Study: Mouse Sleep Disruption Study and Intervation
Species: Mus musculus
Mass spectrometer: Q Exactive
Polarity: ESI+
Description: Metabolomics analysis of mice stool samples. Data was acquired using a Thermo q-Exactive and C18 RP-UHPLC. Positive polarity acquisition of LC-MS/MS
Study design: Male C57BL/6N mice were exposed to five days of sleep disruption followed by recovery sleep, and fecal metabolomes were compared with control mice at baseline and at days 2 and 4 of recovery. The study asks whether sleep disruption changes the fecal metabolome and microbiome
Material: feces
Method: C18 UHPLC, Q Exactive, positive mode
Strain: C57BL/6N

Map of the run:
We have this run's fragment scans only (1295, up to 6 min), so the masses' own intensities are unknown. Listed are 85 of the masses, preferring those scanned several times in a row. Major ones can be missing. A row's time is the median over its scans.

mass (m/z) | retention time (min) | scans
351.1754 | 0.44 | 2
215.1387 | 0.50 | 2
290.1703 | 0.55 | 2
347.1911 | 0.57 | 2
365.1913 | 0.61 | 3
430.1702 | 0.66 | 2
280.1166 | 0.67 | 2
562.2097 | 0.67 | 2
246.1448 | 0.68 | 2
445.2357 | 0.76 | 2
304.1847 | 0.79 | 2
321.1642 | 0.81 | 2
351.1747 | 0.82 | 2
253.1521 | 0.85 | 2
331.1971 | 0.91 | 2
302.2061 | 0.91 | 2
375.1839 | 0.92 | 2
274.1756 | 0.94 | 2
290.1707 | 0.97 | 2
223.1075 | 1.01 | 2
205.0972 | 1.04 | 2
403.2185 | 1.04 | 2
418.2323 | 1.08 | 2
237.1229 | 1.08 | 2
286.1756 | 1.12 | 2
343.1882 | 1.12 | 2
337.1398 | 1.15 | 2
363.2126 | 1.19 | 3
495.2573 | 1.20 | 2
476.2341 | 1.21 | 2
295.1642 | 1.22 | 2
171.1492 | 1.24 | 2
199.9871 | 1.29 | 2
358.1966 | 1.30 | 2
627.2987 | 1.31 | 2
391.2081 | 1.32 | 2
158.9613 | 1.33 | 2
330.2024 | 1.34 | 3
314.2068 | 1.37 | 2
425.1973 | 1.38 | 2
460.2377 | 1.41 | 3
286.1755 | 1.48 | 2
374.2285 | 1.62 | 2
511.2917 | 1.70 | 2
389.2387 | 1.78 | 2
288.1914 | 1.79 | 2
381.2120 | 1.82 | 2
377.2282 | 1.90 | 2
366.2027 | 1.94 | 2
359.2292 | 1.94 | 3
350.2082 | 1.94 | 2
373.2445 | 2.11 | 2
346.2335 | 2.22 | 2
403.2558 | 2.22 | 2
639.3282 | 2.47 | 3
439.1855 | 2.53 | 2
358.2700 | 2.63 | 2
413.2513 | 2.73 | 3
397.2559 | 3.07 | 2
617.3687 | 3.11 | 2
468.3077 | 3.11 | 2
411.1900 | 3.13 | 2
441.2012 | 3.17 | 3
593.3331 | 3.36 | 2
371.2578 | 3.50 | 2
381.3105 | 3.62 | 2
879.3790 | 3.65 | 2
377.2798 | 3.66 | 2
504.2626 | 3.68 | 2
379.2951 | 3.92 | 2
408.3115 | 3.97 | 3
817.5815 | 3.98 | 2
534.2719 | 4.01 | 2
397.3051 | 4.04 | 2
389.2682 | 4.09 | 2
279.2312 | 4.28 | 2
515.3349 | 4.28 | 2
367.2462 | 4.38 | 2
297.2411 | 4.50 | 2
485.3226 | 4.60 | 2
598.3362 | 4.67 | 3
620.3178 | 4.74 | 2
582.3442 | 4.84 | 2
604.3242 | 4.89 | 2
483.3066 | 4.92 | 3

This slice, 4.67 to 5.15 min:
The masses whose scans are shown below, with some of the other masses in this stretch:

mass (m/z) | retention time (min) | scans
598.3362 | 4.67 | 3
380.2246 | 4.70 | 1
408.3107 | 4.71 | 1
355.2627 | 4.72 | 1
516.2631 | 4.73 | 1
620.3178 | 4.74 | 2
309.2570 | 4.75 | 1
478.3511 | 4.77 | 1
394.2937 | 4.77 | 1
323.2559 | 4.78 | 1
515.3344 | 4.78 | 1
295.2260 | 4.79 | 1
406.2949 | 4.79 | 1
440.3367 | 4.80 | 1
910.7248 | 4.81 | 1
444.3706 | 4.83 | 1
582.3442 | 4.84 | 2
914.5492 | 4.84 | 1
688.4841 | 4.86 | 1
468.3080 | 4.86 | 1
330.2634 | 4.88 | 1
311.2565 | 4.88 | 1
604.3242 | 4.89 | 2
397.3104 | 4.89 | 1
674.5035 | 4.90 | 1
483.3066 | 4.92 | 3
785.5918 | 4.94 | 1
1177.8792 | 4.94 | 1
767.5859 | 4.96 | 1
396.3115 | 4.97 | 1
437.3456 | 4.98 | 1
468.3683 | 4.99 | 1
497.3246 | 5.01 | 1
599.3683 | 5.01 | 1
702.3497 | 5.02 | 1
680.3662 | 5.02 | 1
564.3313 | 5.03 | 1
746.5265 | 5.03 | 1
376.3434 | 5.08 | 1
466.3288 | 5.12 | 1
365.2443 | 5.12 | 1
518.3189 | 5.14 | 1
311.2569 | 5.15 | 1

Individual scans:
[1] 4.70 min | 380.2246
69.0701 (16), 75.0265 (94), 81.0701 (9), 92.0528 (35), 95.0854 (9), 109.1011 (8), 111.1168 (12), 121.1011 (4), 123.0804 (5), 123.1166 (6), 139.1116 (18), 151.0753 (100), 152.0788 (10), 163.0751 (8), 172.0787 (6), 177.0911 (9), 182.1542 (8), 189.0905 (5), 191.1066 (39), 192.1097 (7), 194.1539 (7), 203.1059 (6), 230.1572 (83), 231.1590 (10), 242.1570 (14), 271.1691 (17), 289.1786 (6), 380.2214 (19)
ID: C21H34NO3S+; most likely C21H33NO3S as [M+H]+. No structure assigned. Class: Benzopyrans.
Candidates for C21H33NO3S [M+H]+, with the chance of each:
CSCCNC(=O)C(C)CCCC1(C)CCc2cc(O)c(C)c(C)c2O1 (in silico) 0.21
none of these 0.79
Peak formulas, by exact mass:
69.0701 = C5H9+
75.0265 = C3H7S+
81.0701 = C6H9+
92.0528 = C3H10NS+
95.0854 = C7H11+
109.1011 = C8H13+
111.1168 = C8H15+
121.1011 = C9H13+
123.0804 = C8H11O+
123.1166 = C9H15+
139.1116 = C9H15O+
151.0753 = C9H11O2+
163.0751 = C10H11O2+
172.0787 = C8H14NOS+
177.0911 = C11H13O2+
182.1542 = C11H20NO+
189.0905 = C12H13O2+
191.1066 = C12H15O2+
194.1539 = C12H20NO+
203.1059 = C13H15O2+
230.1572 = C12H24NOS+
242.1570 = C13H24NOS+
271.1691 = C18H23O2+
289.1786 = C18H25O3+ (C3H9NS lost)
380.2214 = C21H34NO3S+ (precursor)

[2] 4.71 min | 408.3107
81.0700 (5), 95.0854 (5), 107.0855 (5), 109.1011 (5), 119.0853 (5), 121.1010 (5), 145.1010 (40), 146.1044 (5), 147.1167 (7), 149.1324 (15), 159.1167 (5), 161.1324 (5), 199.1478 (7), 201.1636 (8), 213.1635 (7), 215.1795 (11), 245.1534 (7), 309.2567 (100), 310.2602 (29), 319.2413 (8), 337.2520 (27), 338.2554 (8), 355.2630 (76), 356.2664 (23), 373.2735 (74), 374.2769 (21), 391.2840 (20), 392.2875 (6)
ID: Level 3: C24H38O4 | [M+NH4]+ | 12-Ketolithocholic acid or isomer | CC(CCC(=O)O)C1CCC2C3CCC4CC(O)CCC4(C)C3CC(=O)C12C.
Peak formulas, by exact mass:
81.0700 = C6H9+
95.0854 = C7H11+
107.0855 = C8H11+
109.1011 = C8H13+
119.0853 = C9H11+
121.1010 = C9H13+
145.1010 = C11H13+
147.1167 = C11H15+
149.1324 = C11H17+
159.1167 = C12H15+
161.1324 = C12H17+
199.1478 = C15H19+
201.1636 = C15H21+
213.1635 = C16H21+
215.1795 = C16H23+
309.2567 = C23H33+
337.2520 = C24H33O+
355.2630 = C24H35O2+ (2 H2O + NH3 lost)
373.2735 = C24H37O3+ (H2O + NH3 lost)
391.2840 = C24H39O4+ (NH3 lost)

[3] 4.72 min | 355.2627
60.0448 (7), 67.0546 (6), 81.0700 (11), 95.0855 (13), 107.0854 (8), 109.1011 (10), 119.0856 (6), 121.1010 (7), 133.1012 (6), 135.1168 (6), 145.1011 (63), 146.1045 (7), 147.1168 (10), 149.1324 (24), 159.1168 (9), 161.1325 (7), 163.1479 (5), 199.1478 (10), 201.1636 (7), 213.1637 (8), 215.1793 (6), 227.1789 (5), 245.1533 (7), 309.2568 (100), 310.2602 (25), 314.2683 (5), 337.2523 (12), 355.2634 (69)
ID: Comes out with scan 2, and the two masses fit one molecule, C24H38O4, as [M+NH4]+ there and [M+H-2H2O]+ here. That would make the ion C24H35O2+.
Peak formulas, by exact mass:
67.0546 = C5H7+
81.0700 = C6H9+
95.0855 = C7H11+
107.0854 = C8H11+
109.1011 = C8H13+
119.0856 = C9H11+
121.1010 = C9H13+
133.1012 = C10H13+
135.1168 = C10H15+
145.1011 = C11H13+
147.1168 = C11H15+
149.1324 = C11H17+
159.1168 = C12H15+
161.1325 = C12H17+
163.1479 = C12H19+
199.1478 = C15H19+
201.1636 = C15H21+
213.1637 = C16H21+
215.1793 = C16H23+
227.1789 = C17H23+
245.1533 = C16H21O2+
309.2568 = C23H33+ (CH2O2 lost)
337.2523 = C24H33O+ (H2O lost)
355.2634 = C24H35O2+ (precursor)

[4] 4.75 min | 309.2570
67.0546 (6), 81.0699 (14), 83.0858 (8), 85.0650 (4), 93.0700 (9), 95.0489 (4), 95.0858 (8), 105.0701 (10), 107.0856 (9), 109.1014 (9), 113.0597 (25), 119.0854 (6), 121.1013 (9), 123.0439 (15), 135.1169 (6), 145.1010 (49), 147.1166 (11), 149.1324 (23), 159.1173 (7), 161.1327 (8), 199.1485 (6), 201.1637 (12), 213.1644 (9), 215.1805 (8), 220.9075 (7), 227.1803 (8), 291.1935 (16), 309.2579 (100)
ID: Composition C23H33+; not identified further. Possibly formed in the source.
Peak formulas, by exact mass:
67.0546 = C5H7+
81.0699 = C6H9+
83.0858 = C6H11+
93.0700 = C7H9+
95.0858 = C7H11+
105.0701 = C8H9+
107.0856 = C8H11+
109.1014 = C8H13+
119.0854 = C9H11+
121.1013 = C9H13+
135.1169 = C10H15+
145.1010 = C11H13+
147.1166 = C11H15+
149.1324 = C11H17+
159.1173 = C12H15+
161.1327 = C12H17+
199.1485 = C15H19+
201.1637 = C15H21+
213.1644 = C16H21+ (C7H12 lost)
215.1805 = C16H23+ (C7H10 lost)
227.1803 = C17H23+ (C6H10 lost)
309.2579 = C23H33+ (precursor)

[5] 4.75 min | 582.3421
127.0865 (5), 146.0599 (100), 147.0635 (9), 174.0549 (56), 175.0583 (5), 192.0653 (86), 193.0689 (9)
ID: Composition C34H48NO7+; not identified further.
Peak formulas, by exact mass:
146.0599 = C9H8NO+
174.0549 = C10H8NO2+
192.0653 = C10H10NO3+

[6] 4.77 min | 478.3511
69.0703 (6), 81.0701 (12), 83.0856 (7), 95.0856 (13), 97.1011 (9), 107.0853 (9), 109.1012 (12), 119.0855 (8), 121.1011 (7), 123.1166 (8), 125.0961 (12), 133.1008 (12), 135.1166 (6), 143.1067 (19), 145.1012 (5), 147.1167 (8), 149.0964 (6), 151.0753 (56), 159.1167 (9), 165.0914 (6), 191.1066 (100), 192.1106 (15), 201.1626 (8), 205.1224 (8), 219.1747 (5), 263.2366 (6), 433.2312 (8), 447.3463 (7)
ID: C28H48NO5+; most likely C28H44O5 as [M+NH4]+. No structure assigned. Class: Prenol lipids.
Peak formulas, by exact mass:
69.0703 = C5H9+
81.0701 = C6H9+
83.0856 = C6H11+
95.0856 = C7H11+
97.1011 = C7H13+
107.0853 = C8H11+
109.1012 = C8H13+
119.0855 = C9H11+
121.1011 = C9H13+
123.1166 = C9H15+
125.0961 = C8H13O+
133.1008 = C10H13+
135.1166 = C10H15+
143.1067 = C8H15O2+
145.1012 = C11H13+
147.1167 = C11H15+
149.0964 = C10H13O+
151.0753 = C9H11O2+
159.1167 = C12H15+
165.0914 = C10H13O2+
191.1066 = C12H15O2+
201.1626 = C15H21+
205.1224 = C13H17O2+
219.1747 = C15H23O+
263.2366 = C18H31O+

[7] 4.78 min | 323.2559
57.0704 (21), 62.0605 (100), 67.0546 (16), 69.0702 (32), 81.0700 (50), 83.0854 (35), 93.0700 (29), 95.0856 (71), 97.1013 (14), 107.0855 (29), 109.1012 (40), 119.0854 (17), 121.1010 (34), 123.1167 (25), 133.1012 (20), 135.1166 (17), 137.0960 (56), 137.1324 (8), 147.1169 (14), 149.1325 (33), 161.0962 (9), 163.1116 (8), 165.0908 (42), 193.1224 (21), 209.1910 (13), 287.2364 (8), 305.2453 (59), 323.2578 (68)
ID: Composition C20H35O3+; not identified further.
Peak formulas, by exact mass:
57.0704 = C4H9+
67.0546 = C5H7+
69.0702 = C5H9+
81.0700 = C6H9+
83.0854 = C6H11+
93.0700 = C7H9+
95.0856 = C7H11+
97.1013 = C7H13+
107.0855 = C8H11+
109.1012 = C8H13+
119.0854 = C9H11+
121.1010 = C9H13+
123.1167 = C9H15+
133.1012 = C10H13+
135.1166 = C10H15+
137.0960 = C9H13O+
137.1324 = C10H17+
147.1169 = C11H15+
149.1325 = C11H17+
161.0962 = C11H13O+
163.1116 = C11H15O+
165.0908 = C10H13O2+
193.1224 = C12H17O2+
209.1910 = C14H25O+
287.2364 = C20H31O+ (2 H2O lost)
323.2578 = C20H35O3+ (precursor)

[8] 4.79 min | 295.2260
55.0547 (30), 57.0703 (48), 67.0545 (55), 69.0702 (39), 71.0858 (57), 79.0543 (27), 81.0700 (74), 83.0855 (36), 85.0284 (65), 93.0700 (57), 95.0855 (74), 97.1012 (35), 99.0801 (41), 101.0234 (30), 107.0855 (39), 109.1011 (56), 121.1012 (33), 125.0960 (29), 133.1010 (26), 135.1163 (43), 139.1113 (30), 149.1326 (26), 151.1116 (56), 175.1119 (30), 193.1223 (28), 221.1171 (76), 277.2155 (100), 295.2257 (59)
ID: Composition C18H31O3+; not identified further. Class: Fatty Acyls.
Peak formulas, by exact mass:
55.0547 = C4H7+
57.0703 = C4H9+
67.0545 = C5H7+
69.0702 = C5H9+
71.0858 = C5H11+
79.0543 = C6H7+
81.0700 = C6H9+
83.0855 = C6H11+
85.0284 = C4H5O2+
93.0700 = C7H9+
95.0855 = C7H11+
97.1012 = C7H13+
99.0801 = C6H11O+
101.0234 = C4H5O3+
107.0855 = C8H11+
109.1011 = C8H13+
121.1012 = C9H13+
125.0960 = C8H13O+
133.1010 = C10H13+
135.1163 = C10H15+
139.1113 = C9H15O+
149.1326 = C11H17+
151.1116 = C10H15O+
193.1223 = C12H17O2+
277.2155 = C18H29O2+ (H2O lost)
295.2257 = C18H31O3+ (precursor)

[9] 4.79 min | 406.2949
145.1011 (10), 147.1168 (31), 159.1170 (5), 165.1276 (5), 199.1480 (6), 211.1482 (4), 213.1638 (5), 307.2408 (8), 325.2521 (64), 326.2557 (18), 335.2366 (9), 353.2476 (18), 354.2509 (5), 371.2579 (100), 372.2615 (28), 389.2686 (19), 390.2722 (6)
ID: C24H40NO4+; most likely C24H36O4 as [M+NH4]+. No structure assigned.
Candidates for C24H36O4 [M+NH4]+, with the chance of each:
3,12-Diketocholanic acid, CC(CCC(=O)O)C1CCC2C3CCC4CC(=O)CCC4(C)C3CC(=O)C12C 0.45
3,7-Diketocholanic acid, CC(CCC(=O)O)C1CCC2C3C(=O)CC4CC(=O)CCC4(C)C3CCC12C 0.07
none of these 0.48
Peak formulas, by exact mass:
145.1011 = C11H13+
147.1168 = C11H15+
159.1170 = C12H15+
165.1276 = C11H17O+
199.1480 = C15H19+
211.1482 = C16H19+
213.1638 = C16H21+
307.2408 = C23H31+
325.2521 = C23H33O+
335.2366 = C24H31O+
353.2476 = C24H33O2+ (2 H2O + NH3 lost)
371.2579 = C24H35O3+ (H2O + NH3 lost)
389.2686 = C24H37O4+ (NH3 lost)

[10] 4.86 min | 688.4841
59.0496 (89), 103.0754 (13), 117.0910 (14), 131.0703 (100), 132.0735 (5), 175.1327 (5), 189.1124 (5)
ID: C33H70NO13+; most likely C33H66O13 as [M+NH4]+. No structure assigned. Class: Organooxygen compounds.
Candidates for C33H66O13 [M+NH4]+, with the chance of each:
CC(O)COC(C)COC(C)COC(C)COC(C)COC(C)COC(C)COC(C)COC(C)COC(C)COC(C)C(=O)O (in silico) 0.10
CC(O)COC(C)COC(C)COC(C)COC(C)COC(C)COC(C)COC(C)COC(C)COC(C)COCCC(=O)O 0.08
none of these 0.82
Peak formulas, by exact mass:
59.0496 = C3H7O+
103.0754 = C5H11O2+
117.0910 = C6H13O2+
131.0703 = C6H11O3+
175.1327 = C9H19O3+
189.1124 = C9H17O4+

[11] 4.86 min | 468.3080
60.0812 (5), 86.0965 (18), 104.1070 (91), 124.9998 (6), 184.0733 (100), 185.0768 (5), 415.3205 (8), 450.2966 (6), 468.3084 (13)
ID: [M+H]+ of LPC 14:0, C22H46NO7P (rule-based lipid annotation). The spectrum gives chain length, not branching or attachment site.
Peak formulas, by exact mass:
60.0812 = C3H10N+
86.0965 = C5H12N+
104.1070 = C5H14NO+
124.9998 = C2H6O4P+
184.0733 = C5H15NO4P+
450.2966 = C22H45NO6P+ (H2O lost)
468.3084 = C22H47NO7P+ (precursor)

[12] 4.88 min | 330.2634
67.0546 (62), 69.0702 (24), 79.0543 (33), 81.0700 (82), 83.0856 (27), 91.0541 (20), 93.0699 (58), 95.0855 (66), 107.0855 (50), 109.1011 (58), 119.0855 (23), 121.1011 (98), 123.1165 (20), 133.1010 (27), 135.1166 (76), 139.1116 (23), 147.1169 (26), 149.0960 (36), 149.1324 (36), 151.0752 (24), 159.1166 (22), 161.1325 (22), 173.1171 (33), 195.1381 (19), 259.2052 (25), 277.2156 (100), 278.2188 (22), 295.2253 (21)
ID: C18H36NO4+; most likely C18H32O4 as [M+NH4]+. No structure assigned.
Peak formulas, by exact mass:
67.0546 = C5H7+
69.0702 = C5H9+
79.0543 = C6H7+
81.0700 = C6H9+
83.0856 = C6H11+
91.0541 = C7H7+
93.0699 = C7H9+
95.0855 = C7H11+
107.0855 = C8H11+
109.1011 = C8H13+
119.0855 = C9H11+
121.1011 = C9H13+
123.1165 = C9H15+
133.1010 = C10H13+
135.1166 = C10H15+
139.1116 = C9H15O+
147.1169 = C11H15+
149.0960 = C10H13O+
149.1324 = C11H17+
151.0752 = C9H11O2+
159.1166 = C12H15+
161.1325 = C12H17+
173.1171 = C9H17O3+
259.2052 = C18H27O+
277.2156 = C18H29O2+ (2 H2O + NH3 lost)
295.2253 = C18H31O3+ (H2O + NH3 lost)

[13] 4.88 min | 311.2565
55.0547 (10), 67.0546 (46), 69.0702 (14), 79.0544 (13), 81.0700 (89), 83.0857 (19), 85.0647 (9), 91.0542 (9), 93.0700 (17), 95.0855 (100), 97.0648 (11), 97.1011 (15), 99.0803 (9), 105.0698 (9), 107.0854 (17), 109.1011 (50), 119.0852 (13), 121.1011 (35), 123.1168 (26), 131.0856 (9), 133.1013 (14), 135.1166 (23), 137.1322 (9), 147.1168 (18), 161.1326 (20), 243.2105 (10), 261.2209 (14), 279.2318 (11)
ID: Composition C19H35O3+; not identified further.
Peak formulas, by exact mass:
55.0547 = C4H7+
67.0546 = C5H7+
69.0702 = C5H9+
79.0544 = C6H7+
81.0700 = C6H9+
83.0857 = C6H11+
85.0647 = C5H9O+
91.0542 = C7H7+
93.0700 = C7H9+
95.0855 = C7H11+
97.0648 = C6H9O+
97.1011 = C7H13+
99.0803 = C6H11O+
105.0698 = C8H9+
107.0854 = C8H11+
109.1011 = C8H13+
119.0852 = C9H11+
121.1011 = C9H13+
123.1168 = C9H15+
131.0856 = C10H11+
133.1013 = C10H13+
135.1166 = C10H15+
137.1322 = C10H17+
147.1168 = C11H15+
161.1326 = C12H17+
243.2105 = C18H27+
261.2209 = C18H29O+
279.2318 = C18H31O2+ (CH4O lost)

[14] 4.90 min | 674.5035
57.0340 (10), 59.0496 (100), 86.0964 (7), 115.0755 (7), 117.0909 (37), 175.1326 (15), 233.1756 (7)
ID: Best structure, with high confidence: PPG (11), CC(O)COC(C)COC(C)COC(C)COC(C)COC(C)COC(C)COC(C)COC(C)COC(C)COC(C)CO (C33H68O12, [M+NH4]+). Class: Organooxygen compounds.
Candidates for C33H68O12 [M+NH4]+, with the chance of each:
PPG (11), CC(O)COC(C)COC(C)COC(C)COC(C)COC(C)COC(C)COC(C)COC(C)COC(C)COC(C)CO 0.93
none of these 0.07
Peak formulas, by exact mass:
57.0340 = C3H5O+
59.0496 = C3H7O+
115.0755 = C6H11O2+
117.0909 = C6H13O2+
175.1326 = C9H19O3+
233.1756 = C12H25O4+

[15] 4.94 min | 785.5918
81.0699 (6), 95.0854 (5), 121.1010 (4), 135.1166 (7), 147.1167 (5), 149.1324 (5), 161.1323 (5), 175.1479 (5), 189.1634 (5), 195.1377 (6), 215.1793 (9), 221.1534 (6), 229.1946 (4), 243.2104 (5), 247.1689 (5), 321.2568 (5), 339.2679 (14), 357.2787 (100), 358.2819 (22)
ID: Composition C48H81O8+; not identified further. Class: Steroids and steroid derivatives.
Peak formulas, by exact mass:
81.0699 = C6H9+
95.0854 = C7H11+
121.1010 = C9H13+
135.1166 = C10H15+
147.1167 = C11H15+
149.1324 = C11H17+
161.1323 = C12H17+
175.1479 = C13H19+
189.1634 = C14H21+
195.1377 = C12H19O2+
215.1793 = C16H23+
221.1534 = C14H21O2+
229.1946 = C17H25+
243.2104 = C18H27+
247.1689 = C16H23O2+
321.2568 = C24H33+
339.2679 = C24H35O+
357.2787 = C24H37O2+

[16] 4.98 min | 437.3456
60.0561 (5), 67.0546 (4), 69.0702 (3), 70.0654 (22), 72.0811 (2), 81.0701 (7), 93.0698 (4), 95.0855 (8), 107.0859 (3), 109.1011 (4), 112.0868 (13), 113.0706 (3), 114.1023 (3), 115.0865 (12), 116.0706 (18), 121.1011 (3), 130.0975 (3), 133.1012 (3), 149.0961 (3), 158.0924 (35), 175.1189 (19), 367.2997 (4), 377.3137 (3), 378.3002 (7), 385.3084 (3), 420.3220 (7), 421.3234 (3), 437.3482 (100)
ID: C24H45N4O3+; most likely C24H44N4O3 as [M+H]+. No structure assigned. Class: Carboxylic acids and derivatives.
Peak formulas, by exact mass:
67.0546 = C5H7+
69.0702 = C5H9+
70.0654 = C4H8N+
72.0811 = C4H10N+
81.0701 = C6H9+
93.0698 = C7H9+
95.0855 = C7H11+
107.0859 = C8H11+
109.1011 = C8H13+
112.0868 = C5H10N3+
113.0706 = C5H9N2O+
114.1023 = C5H12N3+
115.0865 = C5H11N2O+
116.0706 = C5H10NO2+
121.1011 = C9H13+
130.0975 = C5H12N3O+
133.1012 = C10H13+
149.0961 = C10H13O+
158.0924 = C6H12N3O2+
175.1189 = C6H15N4O2+
367.2997 = C24H37N3+•
377.3137 = C23H41N2O2+ (CH4N2O lost)
378.3002 = C23H40NO3+ (CH5N3 lost)
420.3220 = C24H42N3O3+ (NH3 lost)
437.3482 = C24H45N4O3+ (precursor)

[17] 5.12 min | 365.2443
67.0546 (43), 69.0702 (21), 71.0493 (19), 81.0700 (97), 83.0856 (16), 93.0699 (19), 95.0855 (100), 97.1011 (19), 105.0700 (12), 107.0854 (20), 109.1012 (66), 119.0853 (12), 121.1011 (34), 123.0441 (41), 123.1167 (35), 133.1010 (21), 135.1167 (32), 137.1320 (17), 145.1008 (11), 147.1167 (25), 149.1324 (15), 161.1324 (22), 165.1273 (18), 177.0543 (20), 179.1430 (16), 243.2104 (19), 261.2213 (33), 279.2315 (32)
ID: By mass alone: 161.1324 C12H17+, 149.1324 C11H17+, 147.1167 C11H15+, 145.1008 C11H13+, 137.1320 C10H17+, 135.1167 C10H15+, 133.1010 C10H13+, 123.1167 C9H15+, 121.1011 C9H13+, 119.0853 C9H11+, 109.1012 C8H13+, 107.0854 C8H11+, 105.0700 C8H9+, 97.1011 C7H13+, 95.0855 C7H11+, 93.0699 C7H9+, 83.0856 C6H11+, 81.0700 C6H9+, 71.0493 C4H7O+, 69.0702 C5H9+, 67.0546 C5H7+. Tentative formulas, best first: C20H33N2O4+, score 0.27; C18H38O5P+, score 0.11. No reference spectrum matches.

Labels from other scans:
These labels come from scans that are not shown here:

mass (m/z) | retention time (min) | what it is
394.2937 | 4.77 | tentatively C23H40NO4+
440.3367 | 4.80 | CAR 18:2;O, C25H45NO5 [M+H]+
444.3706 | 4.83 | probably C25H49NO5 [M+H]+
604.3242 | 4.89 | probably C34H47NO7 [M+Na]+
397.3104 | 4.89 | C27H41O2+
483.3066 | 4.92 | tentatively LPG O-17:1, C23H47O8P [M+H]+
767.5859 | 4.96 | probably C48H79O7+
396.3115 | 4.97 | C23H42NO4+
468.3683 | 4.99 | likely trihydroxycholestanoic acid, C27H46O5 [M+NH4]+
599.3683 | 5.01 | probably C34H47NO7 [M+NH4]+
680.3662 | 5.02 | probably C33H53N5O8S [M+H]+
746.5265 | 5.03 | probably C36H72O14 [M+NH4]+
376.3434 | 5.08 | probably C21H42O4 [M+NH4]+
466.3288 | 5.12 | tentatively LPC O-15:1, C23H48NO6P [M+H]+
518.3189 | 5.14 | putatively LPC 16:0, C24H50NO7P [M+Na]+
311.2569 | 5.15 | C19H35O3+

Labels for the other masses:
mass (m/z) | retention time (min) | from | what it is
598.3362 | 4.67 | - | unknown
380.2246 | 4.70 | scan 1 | probably C21H33NO3S [M+H]+
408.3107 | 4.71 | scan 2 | tentatively 12-Ketolithocholic acid or an isomer, C24H38O4 [M+NH4]+
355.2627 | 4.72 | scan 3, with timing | probably [M+H-2H2O]+ of the molecule that gives 408.3107 (tentatively 12-Ketolithocholic acid or an isomer)
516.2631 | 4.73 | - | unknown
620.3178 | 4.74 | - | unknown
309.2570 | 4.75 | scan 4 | probably C23H33+
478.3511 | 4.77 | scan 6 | probably C28H44O5 [M+NH4]+
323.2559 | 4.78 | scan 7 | C20H35O3+
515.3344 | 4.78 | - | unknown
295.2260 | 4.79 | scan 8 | C18H31O3+
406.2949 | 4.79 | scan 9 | probably C24H36O4 [M+NH4]+
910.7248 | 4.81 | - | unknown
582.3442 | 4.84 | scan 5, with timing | probably [M+H]+ of the molecule that gives 604.3242 (C34H47NO7)
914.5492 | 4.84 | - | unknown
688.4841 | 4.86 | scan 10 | probably C33H66O13 [M+NH4]+
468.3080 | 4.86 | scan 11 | LPC 14:0, C22H46NO7P [M+H]+
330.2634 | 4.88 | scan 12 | probably C18H32O4 [M+NH4]+
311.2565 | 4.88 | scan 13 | C19H35O3+
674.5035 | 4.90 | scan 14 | PPG (11), C33H68O12 [M+NH4]+, usually a lab contaminant
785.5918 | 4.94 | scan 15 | C48H81O8+
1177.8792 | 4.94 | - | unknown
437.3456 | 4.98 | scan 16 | probably C24H44N4O3 [M+H]+
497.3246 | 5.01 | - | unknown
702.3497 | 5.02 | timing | probably [M+Na]+ of the molecule that gives 680.3662 (C33H53N5O8S)
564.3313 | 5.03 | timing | probably [M+H-H2O]+ of the molecule that gives 599.3683 (C34H47NO7)
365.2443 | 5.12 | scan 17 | unknown

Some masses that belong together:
- At 4.71 min, 2 masses probably come from one molecule, tentatively 12-Ketolithocholic acid or an isomer (C24H38O4): 408.3107 [M+NH4]+ and 355.2627 [M+H-2H2O]+.
- At 4.89 min, 2 masses probably come from one molecule, C34H47NO7: 604.3242 [M+Na]+ and 582.3442 [M+H]+.
- At 5.01 min, 2 masses probably come from one molecule, C34H47NO7: 599.3683 [M+NH4]+ and 564.3313 [M+H-H2O]+.
- At 5.02 min, 2 masses probably come from one molecule, C33H53N5O8S: 680.3662 [M+H]+ and 702.3497 [M+Na]+.